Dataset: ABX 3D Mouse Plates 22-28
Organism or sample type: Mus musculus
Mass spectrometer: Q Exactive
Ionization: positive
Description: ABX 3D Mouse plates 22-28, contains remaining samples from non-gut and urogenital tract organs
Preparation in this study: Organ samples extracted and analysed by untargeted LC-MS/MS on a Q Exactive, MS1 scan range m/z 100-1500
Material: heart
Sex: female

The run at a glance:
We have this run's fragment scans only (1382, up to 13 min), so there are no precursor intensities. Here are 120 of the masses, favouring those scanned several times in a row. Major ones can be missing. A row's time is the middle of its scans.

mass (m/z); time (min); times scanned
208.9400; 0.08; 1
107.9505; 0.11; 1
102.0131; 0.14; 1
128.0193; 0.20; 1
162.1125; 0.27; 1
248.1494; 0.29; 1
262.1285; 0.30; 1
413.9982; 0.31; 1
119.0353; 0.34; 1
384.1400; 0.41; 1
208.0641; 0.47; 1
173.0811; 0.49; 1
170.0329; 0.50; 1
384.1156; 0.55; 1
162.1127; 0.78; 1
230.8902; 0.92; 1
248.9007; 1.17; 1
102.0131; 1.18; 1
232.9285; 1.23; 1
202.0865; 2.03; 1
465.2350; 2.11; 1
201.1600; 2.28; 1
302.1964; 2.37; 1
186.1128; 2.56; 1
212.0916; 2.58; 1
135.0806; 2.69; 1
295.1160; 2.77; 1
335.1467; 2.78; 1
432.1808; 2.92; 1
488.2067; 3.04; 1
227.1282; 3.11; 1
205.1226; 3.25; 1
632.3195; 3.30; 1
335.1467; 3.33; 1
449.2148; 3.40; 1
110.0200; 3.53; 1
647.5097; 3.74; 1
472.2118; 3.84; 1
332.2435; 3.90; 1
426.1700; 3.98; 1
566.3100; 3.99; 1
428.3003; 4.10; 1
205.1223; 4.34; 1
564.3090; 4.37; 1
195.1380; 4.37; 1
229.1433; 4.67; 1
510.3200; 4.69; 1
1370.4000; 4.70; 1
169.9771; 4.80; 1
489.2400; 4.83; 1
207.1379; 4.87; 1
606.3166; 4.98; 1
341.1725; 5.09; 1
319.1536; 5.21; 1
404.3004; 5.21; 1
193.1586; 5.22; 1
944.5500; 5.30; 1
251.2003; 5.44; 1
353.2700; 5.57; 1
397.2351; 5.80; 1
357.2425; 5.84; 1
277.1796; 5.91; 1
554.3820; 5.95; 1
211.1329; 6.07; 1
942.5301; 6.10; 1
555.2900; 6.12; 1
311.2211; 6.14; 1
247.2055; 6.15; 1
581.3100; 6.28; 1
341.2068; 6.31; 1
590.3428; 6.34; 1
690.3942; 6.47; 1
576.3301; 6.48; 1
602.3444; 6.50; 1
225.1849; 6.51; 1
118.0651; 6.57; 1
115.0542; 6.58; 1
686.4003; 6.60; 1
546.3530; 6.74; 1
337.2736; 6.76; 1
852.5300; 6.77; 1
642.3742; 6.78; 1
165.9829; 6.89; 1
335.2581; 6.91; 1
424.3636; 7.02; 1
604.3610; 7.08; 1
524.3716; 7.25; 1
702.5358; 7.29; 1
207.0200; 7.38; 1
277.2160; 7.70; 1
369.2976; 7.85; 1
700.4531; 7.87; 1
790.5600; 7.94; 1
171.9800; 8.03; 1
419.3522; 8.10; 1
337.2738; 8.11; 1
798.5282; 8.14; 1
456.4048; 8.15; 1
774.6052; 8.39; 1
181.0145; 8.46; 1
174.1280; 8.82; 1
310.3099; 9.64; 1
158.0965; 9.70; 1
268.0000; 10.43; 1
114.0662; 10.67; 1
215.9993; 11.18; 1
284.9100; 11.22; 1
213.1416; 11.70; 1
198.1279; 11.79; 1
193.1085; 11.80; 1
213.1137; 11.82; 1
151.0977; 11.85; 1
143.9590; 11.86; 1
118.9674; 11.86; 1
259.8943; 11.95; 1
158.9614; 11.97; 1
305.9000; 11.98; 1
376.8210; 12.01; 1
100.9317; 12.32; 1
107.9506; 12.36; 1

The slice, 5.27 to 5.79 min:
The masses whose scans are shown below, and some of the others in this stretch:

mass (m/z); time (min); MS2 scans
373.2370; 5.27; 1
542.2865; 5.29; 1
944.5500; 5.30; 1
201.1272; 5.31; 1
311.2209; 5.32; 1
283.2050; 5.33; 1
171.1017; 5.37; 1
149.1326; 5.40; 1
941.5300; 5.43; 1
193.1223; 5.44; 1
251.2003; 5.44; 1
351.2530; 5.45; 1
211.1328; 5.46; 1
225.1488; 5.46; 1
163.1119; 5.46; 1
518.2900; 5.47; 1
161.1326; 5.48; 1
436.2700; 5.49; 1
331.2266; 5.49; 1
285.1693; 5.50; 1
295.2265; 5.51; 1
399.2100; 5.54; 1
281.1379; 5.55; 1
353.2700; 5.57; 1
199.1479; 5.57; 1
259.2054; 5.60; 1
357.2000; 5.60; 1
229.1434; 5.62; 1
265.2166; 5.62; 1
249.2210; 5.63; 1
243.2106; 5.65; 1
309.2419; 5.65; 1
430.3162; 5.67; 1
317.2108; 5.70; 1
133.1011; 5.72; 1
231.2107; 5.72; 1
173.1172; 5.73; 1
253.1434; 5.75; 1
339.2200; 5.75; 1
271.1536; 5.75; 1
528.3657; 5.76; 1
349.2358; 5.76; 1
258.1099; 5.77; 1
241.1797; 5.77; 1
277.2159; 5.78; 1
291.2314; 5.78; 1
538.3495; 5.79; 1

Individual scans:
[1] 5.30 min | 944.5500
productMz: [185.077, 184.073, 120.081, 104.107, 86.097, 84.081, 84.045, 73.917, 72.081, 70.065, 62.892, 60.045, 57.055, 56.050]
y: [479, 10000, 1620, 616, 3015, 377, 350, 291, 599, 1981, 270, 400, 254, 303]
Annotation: Small ions: 120.081 C8H10N+, 104.107 C5H14NO+, 86.097 C5H12N+, 72.081 C4H10N+, 70.065 C4H8N+. Possible markers: 120.081 (phenylalanine immonium), 70.065 (proline immonium). No confident formula. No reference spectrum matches.

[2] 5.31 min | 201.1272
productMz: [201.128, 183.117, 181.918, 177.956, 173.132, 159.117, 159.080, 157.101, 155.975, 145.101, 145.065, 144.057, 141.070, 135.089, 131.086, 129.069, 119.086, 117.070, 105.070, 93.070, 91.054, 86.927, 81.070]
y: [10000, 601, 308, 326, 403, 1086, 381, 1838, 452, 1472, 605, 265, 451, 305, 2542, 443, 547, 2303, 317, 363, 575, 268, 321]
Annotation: Ion formula C14H17O+; adduct and structure open. Estimated probability 1.00.
Assigned peaks: 81.070 = C6H9+ | 91.054 = C7H7+ | 93.070 = C7H9+ | 105.070 = C8H9+ (C6H8O lost) | 117.070 = C9H9+ (C5H8O lost) | 119.086 = C9H11+ (C5H6O lost) | 129.069 = C10H9+ (C4H8O lost) | 131.086 = C10H11+ (C4H6O lost) | 141.070 = C11H9+ (C3H8O lost) | 144.057 = C10H8O+• | 145.065 = C10H9O+ (C4H8 lost) | 145.101 = C11H13+ (C3H4O lost) | 157.101 = C12H13+ (C2H4O lost) | 159.080 = C11H11O+ (C3H6 lost) | 159.117 = C12H15+ (C2H2O lost) | 173.132 = C13H17+ (CO lost) | 183.117 = C14H15+ (H2O lost) | 201.128 = C14H17O+ (precursor)

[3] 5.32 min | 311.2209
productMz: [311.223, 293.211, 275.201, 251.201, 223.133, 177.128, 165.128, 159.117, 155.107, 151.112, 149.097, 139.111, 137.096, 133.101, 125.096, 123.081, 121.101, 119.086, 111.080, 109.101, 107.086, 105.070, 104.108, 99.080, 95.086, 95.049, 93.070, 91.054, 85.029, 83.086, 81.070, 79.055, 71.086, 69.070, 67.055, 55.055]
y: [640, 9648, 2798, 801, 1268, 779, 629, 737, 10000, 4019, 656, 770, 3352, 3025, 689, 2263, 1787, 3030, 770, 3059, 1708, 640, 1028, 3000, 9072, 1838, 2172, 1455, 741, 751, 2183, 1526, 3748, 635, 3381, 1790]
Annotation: Ion formula C18H31O4+; adduct and structure open. Estimated probability 1.00.
Assigned peaks: 55.055 = C4H7+ | 67.055 = C5H7+ | 69.070 = C5H9+ | 71.086 = C5H11+ | 79.055 = C6H7+ | 81.070 = C6H9+ | 83.086 = C6H11+ | 85.029 = C4H5O2+ | 91.054 = C7H7+ | 93.070 = C7H9+ | 95.049 = C6H7O+ | 95.086 = C7H11+ | 99.080 = C6H11O+ | 105.070 = C8H9+ | 107.086 = C8H11+ | 109.101 = C8H13+ | 111.080 = C7H11O+ | 119.086 = C9H11+ | 121.101 = C9H13+ | 123.081 = C8H11O+ | 125.096 = C8H13O+ | 133.101 = C10H13+ | 137.096 = C9H13O+ | 139.111 = C9H15O+ | 149.097 = C10H13O+ | 151.112 = C10H15O+ | 155.107 = C9H15O2+ | 159.117 = C12H15+ | 165.128 = C11H17O+ | 177.128 = C12H17O+ | 223.133 = C13H19O3+ (C5H12O lost) | 251.201 = C16H27O2+ (C2H4O2 lost) | 275.201 = C18H27O2+ (2 H2O lost) | 293.211 = C18H29O3+ (H2O lost) | 311.223 = C18H31O4+ (precursor)

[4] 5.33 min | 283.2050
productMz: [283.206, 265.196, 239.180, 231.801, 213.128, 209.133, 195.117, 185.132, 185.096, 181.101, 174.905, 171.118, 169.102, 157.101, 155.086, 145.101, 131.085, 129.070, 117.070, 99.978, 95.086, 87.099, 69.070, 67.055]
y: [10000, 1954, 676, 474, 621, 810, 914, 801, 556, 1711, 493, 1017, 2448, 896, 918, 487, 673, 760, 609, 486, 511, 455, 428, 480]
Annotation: Ion formula C20H27O+; adduct and structure open. Estimated probability 1.00.
Assigned peaks: 67.055 = C5H7+ | 69.070 = C5H9+ | 95.086 = C7H11+ | 117.070 = C9H9+ | 129.070 = C10H9+ | 131.085 = C10H11+ | 145.101 = C11H13+ | 155.086 = C12H11+ | 157.101 = C12H13+ | 169.102 = C13H13+ | 171.118 = C13H15+ | 181.101 = C14H13+ | 185.096 = C13H13O+ (C7H14 lost) | 185.132 = C14H17+ (C6H10O lost) | 195.117 = C15H15+ (C5H12O lost) | 209.133 = C16H17+ (C4H10O lost) | 213.128 = C15H17O+ (C5H10 lost) | 239.180 = C18H23+ (C2H4O lost) | 265.196 = C20H25+ (H2O lost) | 283.206 = C20H27O+ (precursor)

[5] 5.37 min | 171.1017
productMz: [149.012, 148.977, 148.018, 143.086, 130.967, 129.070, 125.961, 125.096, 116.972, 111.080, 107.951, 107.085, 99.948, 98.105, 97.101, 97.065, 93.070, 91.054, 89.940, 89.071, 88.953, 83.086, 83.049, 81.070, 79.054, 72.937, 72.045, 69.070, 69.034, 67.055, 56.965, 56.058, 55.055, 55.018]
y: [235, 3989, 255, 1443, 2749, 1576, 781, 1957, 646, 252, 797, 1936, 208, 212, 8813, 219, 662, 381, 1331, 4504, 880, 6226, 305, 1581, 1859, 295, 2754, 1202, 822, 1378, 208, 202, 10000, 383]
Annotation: Ion formula C9H15O3+; adduct and structure open. Estimated probability 1.00. Likely class: Lactones.
Assigned peaks: 55.055 = C4H7+ | 67.055 = C5H7+ | 69.034 = C4H5O+ | 69.070 = C5H9+ | 79.054 = C6H7+ (C3H8O3 lost) | 81.070 = C6H9+ (C3H6O3 lost) | 83.086 = C6H11+ (C3H4O3 lost) | 93.070 = C7H9+ (C2H6O3 lost) | 97.101 = C7H13+ (C2H2O3 lost) | 107.085 = C8H11+ (CH2O2 + H2O lost) | 125.096 = C8H13O+ (CH2O2 lost)

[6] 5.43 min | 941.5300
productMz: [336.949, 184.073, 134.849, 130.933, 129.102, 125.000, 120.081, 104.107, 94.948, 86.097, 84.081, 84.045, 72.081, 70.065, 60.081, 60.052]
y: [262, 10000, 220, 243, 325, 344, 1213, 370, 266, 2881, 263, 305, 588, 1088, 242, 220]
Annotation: Small ions: 120.081 C8H10N+, 86.097 C5H12N+, 72.081 C4H10N+, 70.065 C4H8N+. No confident formula. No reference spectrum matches.

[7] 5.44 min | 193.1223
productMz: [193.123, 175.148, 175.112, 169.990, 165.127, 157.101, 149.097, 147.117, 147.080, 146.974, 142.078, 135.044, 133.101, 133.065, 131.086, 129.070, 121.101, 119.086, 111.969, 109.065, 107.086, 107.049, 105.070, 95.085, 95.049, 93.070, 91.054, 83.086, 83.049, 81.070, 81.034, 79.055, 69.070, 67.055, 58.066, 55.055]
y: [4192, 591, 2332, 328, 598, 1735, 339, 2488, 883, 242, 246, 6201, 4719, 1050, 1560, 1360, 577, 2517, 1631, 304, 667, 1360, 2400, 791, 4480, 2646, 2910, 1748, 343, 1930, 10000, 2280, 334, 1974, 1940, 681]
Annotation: Ion formula C12H17O2+; adduct and structure open. Possibly formed in the source. Estimated probability 0.98.
Assigned peaks: 55.055 = C4H7+ | 67.055 = C5H7+ | 79.055 = C6H7+ | 81.034 = C5H5O+ | 81.070 = C6H9+ | 83.086 = C6H11+ | 91.054 = C7H7+ | 93.070 = C7H9+ | 95.049 = C6H7O+ (C6H10O lost) | 95.085 = C7H11+ (C5H6O2 lost) | 105.070 = C8H9+ (C4H8O2 lost) | 107.049 = C7H7O+ (C5H10O lost) | 107.086 = C8H11+ (C4H6O2 lost) | 119.086 = C9H11+ (C3H6O2 lost) | 121.101 = C9H13+ (C3H4O2 lost) | 129.070 = C10H9+ | 131.086 = C10H11+ (C2H6O2 lost) | 133.065 = C9H9O+ (C3H8O lost) | 133.101 = C10H13+ (C2H4O2 lost) | 135.044 = C8H7O2+ (C4H10 lost) | 147.080 = C10H11O+ (C2H6O lost) | 147.117 = C11H15+ (CH2O2 lost) | 157.101 = C12H13+ (2 H2O lost) | 165.127 = C11H17O+ (CO lost) | 175.112 = C12H15O+ (H2O lost) | 193.123 = C12H17O2+ (precursor)

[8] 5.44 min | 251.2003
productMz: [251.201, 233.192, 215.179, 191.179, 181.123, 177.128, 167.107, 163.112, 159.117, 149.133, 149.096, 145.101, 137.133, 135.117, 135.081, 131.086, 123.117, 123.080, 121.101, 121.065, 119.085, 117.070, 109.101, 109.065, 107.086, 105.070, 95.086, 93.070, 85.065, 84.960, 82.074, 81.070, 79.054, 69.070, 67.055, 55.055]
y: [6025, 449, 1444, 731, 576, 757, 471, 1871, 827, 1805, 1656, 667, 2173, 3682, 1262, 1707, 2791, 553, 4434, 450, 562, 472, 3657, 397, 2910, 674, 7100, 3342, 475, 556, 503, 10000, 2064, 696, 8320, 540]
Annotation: Ion formula C16H27O2+; adduct and structure open. Estimated probability 1.00. Likely class: Fatty Acyls.
Assigned peaks: 55.055 = C4H7+ | 67.055 = C5H7+ | 69.070 = C5H9+ | 79.054 = C6H7+ | 81.070 = C6H9+ | 85.065 = C5H9O+ | 93.070 = C7H9+ | 95.086 = C7H11+ | 105.070 = C8H9+ | 107.086 = C8H11+ | 109.101 = C8H13+ | 117.070 = C9H9+ | 119.085 = C9H11+ | 121.065 = C8H9O+ | 121.101 = C9H13+ | 123.080 = C8H11O+ | 123.117 = C9H15+ | 131.086 = C10H11+ | 135.081 = C9H11O+ | 135.117 = C10H15+ | 137.133 = C10H17+ | 149.096 = C10H13O+ | 149.133 = C11H17+ | 163.112 = C11H15O+ (C5H12O lost) | 167.107 = C10H15O2+ (C6H12 lost) | 177.128 = C12H17O+ (C4H10O lost) | 181.123 = C11H17O2+ (C5H10 lost) | 191.179 = C14H23+ (C2H4O2 lost) | 215.179 = C16H23+ (2 H2O lost) | 251.201 = C16H27O2+ (precursor)

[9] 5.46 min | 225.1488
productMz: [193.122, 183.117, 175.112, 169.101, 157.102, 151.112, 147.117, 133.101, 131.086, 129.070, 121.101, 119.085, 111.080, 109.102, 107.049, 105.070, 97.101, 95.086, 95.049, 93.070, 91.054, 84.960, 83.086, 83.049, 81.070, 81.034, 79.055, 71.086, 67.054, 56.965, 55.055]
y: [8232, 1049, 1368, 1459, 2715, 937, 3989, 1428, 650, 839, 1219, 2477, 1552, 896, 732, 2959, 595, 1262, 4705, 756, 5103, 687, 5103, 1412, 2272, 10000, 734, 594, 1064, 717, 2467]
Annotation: C13H21O3+; most likely C13H20O3 as [M+H]+. No structure assigned. Estimated probability 0.97.
Assigned peaks: 55.055 = C4H7+ | 67.054 = C5H7+ | 71.086 = C5H11+ | 79.055 = C6H7+ | 81.034 = C5H5O+ | 81.070 = C6H9+ | 83.049 = C5H7O+ | 83.086 = C6H11+ | 91.054 = C7H7+ | 93.070 = C7H9+ | 95.049 = C6H7O+ | 95.086 = C7H11+ | 97.101 = C7H13+ | 105.070 = C8H9+ | 107.049 = C7H7O+ | 109.102 = C8H13+ | 111.080 = C7H11O+ | 119.085 = C9H11+ | 121.101 = C9H13+ | 129.070 = C10H9+ | 131.086 = C10H11+ | 133.101 = C10H13+ (C3H8O3 lost) | 147.117 = C11H15+ (C2H6O3 lost) | 151.112 = C10H15O+ (C3H6O2 lost) | 157.102 = C12H13+ | 175.112 = C12H15O+ | 193.122 = C12H17O2+ (CH4O lost)
Candidates for C13H20O3 [M+H]+, with the chance of each: 28% methyl 8-(furan-2-yl)octanoate, COC(=O)CCCCCCCc1ccco1 | 4% 1-(furan-2-yl)-6-methoxy-6-methylheptan-3-one, COC(C)(C)CCC(=O)CCc1ccco1 | 68% something else

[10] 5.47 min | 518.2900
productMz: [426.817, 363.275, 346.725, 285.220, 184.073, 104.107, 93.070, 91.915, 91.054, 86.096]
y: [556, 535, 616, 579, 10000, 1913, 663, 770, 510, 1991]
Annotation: Small ions: 104.107 C5H14NO+, 93.070 C7H9+, 91.054 C7H7+, 86.096 C5H12N+. Possible markers: 104.107 (choline). No confident formula. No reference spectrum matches.

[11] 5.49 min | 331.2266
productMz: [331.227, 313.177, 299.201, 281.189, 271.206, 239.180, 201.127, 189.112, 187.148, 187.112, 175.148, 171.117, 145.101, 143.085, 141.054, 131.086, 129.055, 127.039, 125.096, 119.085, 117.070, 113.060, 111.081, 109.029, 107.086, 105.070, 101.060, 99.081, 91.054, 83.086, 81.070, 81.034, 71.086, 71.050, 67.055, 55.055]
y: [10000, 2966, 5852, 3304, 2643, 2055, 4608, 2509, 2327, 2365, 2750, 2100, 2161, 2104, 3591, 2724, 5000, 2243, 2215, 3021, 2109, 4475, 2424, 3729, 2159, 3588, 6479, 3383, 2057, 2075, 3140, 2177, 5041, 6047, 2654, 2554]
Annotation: Ion formula C21H31O3+; adduct and structure open. Estimated probability 1.00.
Assigned peaks: 55.055 = C4H7+ | 67.055 = C5H7+ | 71.050 = C4H7O+ | 71.086 = C5H11+ | 81.034 = C5H5O+ | 81.070 = C6H9+ | 83.086 = C6H11+ | 91.054 = C7H7+ | 99.081 = C6H11O+ | 101.060 = C5H9O2+ | 105.070 = C8H9+ | 107.086 = C8H11+ | 109.029 = C6H5O2+ | 111.081 = C7H11O+ | 113.060 = C6H9O2+ | 117.070 = C9H9+ | 119.085 = C9H11+ | 125.096 = C8H13O+ | 127.039 = C6H7O3+ | 129.055 = C6H9O3+ | 131.086 = C10H11+ | 141.054 = C7H9O3+ | 143.085 = C11H11+ | 145.101 = C11H13+ | 171.117 = C13H15+ | 175.148 = C13H19+ | 187.112 = C13H15O+ | 187.148 = C14H19+ | 201.127 = C14H17O+ | 239.180 = C18H23+ (C3H8O3 lost) | 271.206 = C19H27O+ (C2H4O2 lost) | 281.189 = C20H25O+ | 299.201 = C20H27O2+ (CH4O lost) | 331.227 = C21H31O3+ (precursor)

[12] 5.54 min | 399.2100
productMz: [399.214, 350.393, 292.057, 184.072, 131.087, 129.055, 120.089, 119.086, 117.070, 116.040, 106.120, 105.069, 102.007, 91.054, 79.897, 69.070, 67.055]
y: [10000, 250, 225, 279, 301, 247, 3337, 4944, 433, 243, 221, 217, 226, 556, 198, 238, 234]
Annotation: Small ions: 119.086 C9H11+, 117.070 C9H9+, 91.054 C7H7+. Tentative formulas, best first: C17H32N2NaO7+ 0.18. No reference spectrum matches.

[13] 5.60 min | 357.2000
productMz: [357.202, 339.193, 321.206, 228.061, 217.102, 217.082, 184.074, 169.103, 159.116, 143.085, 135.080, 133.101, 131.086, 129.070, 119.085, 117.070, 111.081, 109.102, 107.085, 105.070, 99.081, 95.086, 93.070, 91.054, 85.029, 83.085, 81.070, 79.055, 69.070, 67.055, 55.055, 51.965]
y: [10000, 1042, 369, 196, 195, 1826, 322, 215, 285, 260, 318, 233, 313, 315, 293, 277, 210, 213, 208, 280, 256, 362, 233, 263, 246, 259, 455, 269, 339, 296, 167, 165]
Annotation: Small ions: 143.085 C11H11+, 133.101 C10H13+, 131.086 C10H11+, 129.070 C10H9+, 119.085 C9H11+, 117.070 C9H9+, 111.081 C7H11O+, 109.102 C8H13+, 107.085 C8H11+, 105.070 C8H9+, 99.081 C6H11O+, 95.086 C7H11+, 93.070 C7H9+, 91.054 C7H7+, 85.029 C4H5O2+, 83.085 C6H11+, 81.070 C6H9+, 79.055 C6H7+, 69.070 C5H9+, 67.055 C5H7+, 55.055 C4H7+. No confident formula. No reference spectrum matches.

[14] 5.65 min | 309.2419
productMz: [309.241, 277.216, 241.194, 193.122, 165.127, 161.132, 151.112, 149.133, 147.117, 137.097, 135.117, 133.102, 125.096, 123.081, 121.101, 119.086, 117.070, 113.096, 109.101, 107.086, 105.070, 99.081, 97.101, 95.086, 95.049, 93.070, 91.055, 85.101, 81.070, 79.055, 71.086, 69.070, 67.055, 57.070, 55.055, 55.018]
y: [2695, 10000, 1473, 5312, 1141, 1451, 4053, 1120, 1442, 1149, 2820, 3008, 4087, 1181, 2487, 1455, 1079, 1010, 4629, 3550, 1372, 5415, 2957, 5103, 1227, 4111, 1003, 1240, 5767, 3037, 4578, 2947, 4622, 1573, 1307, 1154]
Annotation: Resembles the [M+H]+ spectrum of FA 18:3;O (m/z 295.2268); the precursor differs by +CH2. So [M+H]+ of C19H32O3. Suggests one more CH2 (methylated form or homolog). The formula is firmer than the structure.
Assigned peaks: 55.055 = C4H7+ | 57.070 = C4H9+ | 67.055 = C5H7+ | 69.070 = C5H9+ | 71.086 = C5H11+ | 79.055 = C6H7+ | 81.070 = C6H9+ | 85.101 = C6H13+ | 91.055 = C7H7+ | 93.070 = C7H9+ | 95.049 = C6H7O+ | 95.086 = C7H11+ | 97.101 = C7H13+ | 99.081 = C6H11O+ | 105.070 = C8H9+ | 107.086 = C8H11+ | 109.101 = C8H13+ | 113.096 = C7H13O+ | 119.086 = C9H11+ | 121.101 = C9H13+ | 123.081 = C8H11O+ | 125.096 = C8H13O+ | 133.102 = C10H13+ | 135.117 = C10H15+ | 137.097 = C9H13O+ | 147.117 = C11H15+ | 149.133 = C11H17+ | 151.112 = C10H15O+ | 161.132 = C12H17+ | 165.127 = C11H17O+ | 277.216 = C18H29O2+ (CH4O lost) | 309.241 = C19H33O3+ (precursor)

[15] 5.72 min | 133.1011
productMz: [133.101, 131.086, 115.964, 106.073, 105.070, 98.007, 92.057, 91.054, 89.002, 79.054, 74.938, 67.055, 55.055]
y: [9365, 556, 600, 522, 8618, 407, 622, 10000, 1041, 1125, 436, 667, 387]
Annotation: Ion formula C10H13+; adduct and structure open. Estimated probability 1.00.
Assigned peaks: 67.055 = C5H7+ (C5H6 lost) | 79.054 = C6H7+ (C4H6 lost) | 91.054 = C7H7+ (C3H6 lost) | 105.070 = C8H9+ (C2H4 lost) | 133.101 = C10H13+ (precursor)

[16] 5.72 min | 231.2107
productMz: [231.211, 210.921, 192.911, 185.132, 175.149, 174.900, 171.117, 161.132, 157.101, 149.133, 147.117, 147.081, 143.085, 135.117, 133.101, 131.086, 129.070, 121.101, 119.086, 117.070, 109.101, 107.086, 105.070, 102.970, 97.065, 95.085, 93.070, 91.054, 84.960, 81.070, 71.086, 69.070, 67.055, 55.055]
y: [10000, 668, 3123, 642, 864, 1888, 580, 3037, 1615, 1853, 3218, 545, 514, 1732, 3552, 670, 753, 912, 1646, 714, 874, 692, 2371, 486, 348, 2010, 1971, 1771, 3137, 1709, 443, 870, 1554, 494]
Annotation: Ion formula C17H27+; adduct and structure open. Estimated probability 0.97.
Assigned peaks: 55.055 = C4H7+ | 67.055 = C5H7+ | 69.070 = C5H9+ | 71.086 = C5H11+ | 81.070 = C6H9+ | 91.054 = C7H7+ | 93.070 = C7H9+ | 95.085 = C7H11+ | 105.070 = C8H9+ | 107.086 = C8H11+ | 109.101 = C8H13+ | 117.070 = C9H9+ | 119.086 = C9H11+ | 121.101 = C9H13+ | 131.086 = C10H11+ | 133.101 = C10H13+ (C7H14 lost) | 135.117 = C10H15+ (C7H12 lost) | 147.117 = C11H15+ (C6H12 lost) | 149.133 = C11H17+ (C6H10 lost) | 161.132 = C12H17+ (C5H10 lost) | 175.149 = C13H19+ (C4H8 lost) | 231.211 = C17H27+ (precursor)

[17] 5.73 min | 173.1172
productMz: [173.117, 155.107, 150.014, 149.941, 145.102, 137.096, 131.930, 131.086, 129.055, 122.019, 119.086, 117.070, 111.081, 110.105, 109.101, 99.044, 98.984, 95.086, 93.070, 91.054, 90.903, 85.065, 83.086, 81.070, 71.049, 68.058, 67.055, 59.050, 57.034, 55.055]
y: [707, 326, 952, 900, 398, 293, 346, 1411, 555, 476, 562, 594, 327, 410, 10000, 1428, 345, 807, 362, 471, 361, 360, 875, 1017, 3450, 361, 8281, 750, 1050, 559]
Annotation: Ion formula C9H17O3+; adduct and structure open. Estimated probability 1.00.
Assigned peaks: 55.055 = C4H7+ | 57.034 = C3H5O+ | 59.050 = C3H7O+ | 67.055 = C5H7+ | 71.049 = C4H7O+ | 81.070 = C6H9+ (C3H8O3 lost) | 83.086 = C6H11+ (C3H6O3 lost) | 91.054 = C7H7+ | 95.086 = C7H11+ (C2H6O3 lost) | 99.044 = C5H7O2+ (C4H10O lost) | 109.101 = C8H13+ (CH2O2 + H2O lost) | 119.086 = C9H11+ (3 H2O lost) | 129.055 = C6H9O3+ (C3H8 lost) | 173.117 = C9H17O3+ (precursor)

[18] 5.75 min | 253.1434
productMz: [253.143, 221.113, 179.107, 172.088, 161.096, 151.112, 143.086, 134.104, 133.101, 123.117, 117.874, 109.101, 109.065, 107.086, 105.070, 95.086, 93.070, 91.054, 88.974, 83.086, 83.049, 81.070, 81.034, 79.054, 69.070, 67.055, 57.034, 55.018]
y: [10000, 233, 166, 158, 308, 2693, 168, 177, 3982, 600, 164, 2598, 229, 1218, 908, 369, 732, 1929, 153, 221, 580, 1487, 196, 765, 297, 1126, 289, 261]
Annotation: Ion formula C14H21O4+; adduct and structure open. Estimated probability 0.99.
Assigned peaks: 55.018 = C3H3O+ | 57.034 = C3H5O+ | 67.055 = C5H7+ | 69.070 = C5H9+ | 79.054 = C6H7+ | 81.034 = C5H5O+ | 81.070 = C6H9+ | 83.049 = C5H7O+ | 83.086 = C6H11+ | 91.054 = C7H7+ | 93.070 = C7H9+ | 95.086 = C7H11+ | 105.070 = C8H9+ | 107.086 = C8H11+ | 109.065 = C7H9O+ | 109.101 = C8H13+ | 123.117 = C9H15+ | 133.101 = C10H13+ | 143.086 = C11H11+ | 151.112 = C10H15O+ | 161.096 = C11H13O+ (C3H8O3 lost) | 179.107 = C11H15O2+ (C3H6O2 lost) | 253.143 = C14H21O4+ (precursor)

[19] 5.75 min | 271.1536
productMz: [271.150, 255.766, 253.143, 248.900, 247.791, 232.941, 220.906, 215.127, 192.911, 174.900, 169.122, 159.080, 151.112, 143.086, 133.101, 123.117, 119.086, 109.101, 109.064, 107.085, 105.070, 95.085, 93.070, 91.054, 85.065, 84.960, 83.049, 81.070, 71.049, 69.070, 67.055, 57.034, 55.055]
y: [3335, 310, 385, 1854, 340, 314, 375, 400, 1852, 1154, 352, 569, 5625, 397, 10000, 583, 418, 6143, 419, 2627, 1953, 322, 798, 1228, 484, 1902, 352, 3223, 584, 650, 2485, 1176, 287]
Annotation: Ion formula C14H23O5+; adduct and structure open. Estimated probability 0.98.
Assigned peaks: 57.034 = C3H5O+ | 67.055 = C5H7+ | 69.070 = C5H9+ | 71.049 = C4H7O+ | 81.070 = C6H9+ | 85.065 = C5H9O+ | 91.054 = C7H7+ | 93.070 = C7H9+ | 105.070 = C8H9+ | 107.085 = C8H11+ | 109.064 = C7H9O+ | 109.101 = C8H13+ | 119.086 = C9H11+ | 123.117 = C9H15+ | 133.101 = C10H13+ | 151.112 = C10H15O+ | 159.080 = C11H11O+

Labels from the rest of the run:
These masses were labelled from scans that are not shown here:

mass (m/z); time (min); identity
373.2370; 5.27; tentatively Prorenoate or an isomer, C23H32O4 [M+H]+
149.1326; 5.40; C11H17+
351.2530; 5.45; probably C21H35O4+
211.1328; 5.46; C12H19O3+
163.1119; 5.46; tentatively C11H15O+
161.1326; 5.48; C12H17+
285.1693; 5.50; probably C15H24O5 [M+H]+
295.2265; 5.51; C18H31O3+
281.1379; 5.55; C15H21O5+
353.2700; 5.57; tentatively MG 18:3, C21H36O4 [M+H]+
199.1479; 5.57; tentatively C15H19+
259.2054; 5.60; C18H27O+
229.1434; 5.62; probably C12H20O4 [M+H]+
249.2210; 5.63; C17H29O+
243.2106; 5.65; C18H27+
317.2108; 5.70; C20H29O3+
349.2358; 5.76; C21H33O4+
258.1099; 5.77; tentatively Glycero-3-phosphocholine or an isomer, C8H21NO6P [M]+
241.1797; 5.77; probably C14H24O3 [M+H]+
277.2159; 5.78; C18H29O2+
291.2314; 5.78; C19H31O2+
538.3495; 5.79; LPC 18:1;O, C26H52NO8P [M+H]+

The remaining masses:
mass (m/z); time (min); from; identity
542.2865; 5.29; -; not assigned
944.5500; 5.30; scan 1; not assigned
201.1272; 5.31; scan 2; C14H17O+
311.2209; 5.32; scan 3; C18H31O4+
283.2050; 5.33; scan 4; C20H27O+
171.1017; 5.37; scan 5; C9H15O3+
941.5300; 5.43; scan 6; not assigned
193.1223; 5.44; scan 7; C12H17O2+
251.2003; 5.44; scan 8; C16H27O2+
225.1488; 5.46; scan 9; probably C13H20O3 [M+H]+
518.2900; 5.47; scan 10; not assigned
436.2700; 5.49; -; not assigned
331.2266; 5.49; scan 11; C21H31O3+
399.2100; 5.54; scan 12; not assigned
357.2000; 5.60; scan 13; not assigned
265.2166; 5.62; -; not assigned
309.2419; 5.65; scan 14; probably C19H32O3 [M+H]+
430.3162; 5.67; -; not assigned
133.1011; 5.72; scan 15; C10H13+
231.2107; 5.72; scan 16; C17H27+
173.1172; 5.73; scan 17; C9H17O3+
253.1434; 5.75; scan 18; C14H21O4+
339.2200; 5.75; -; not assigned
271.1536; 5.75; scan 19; C14H23O5+
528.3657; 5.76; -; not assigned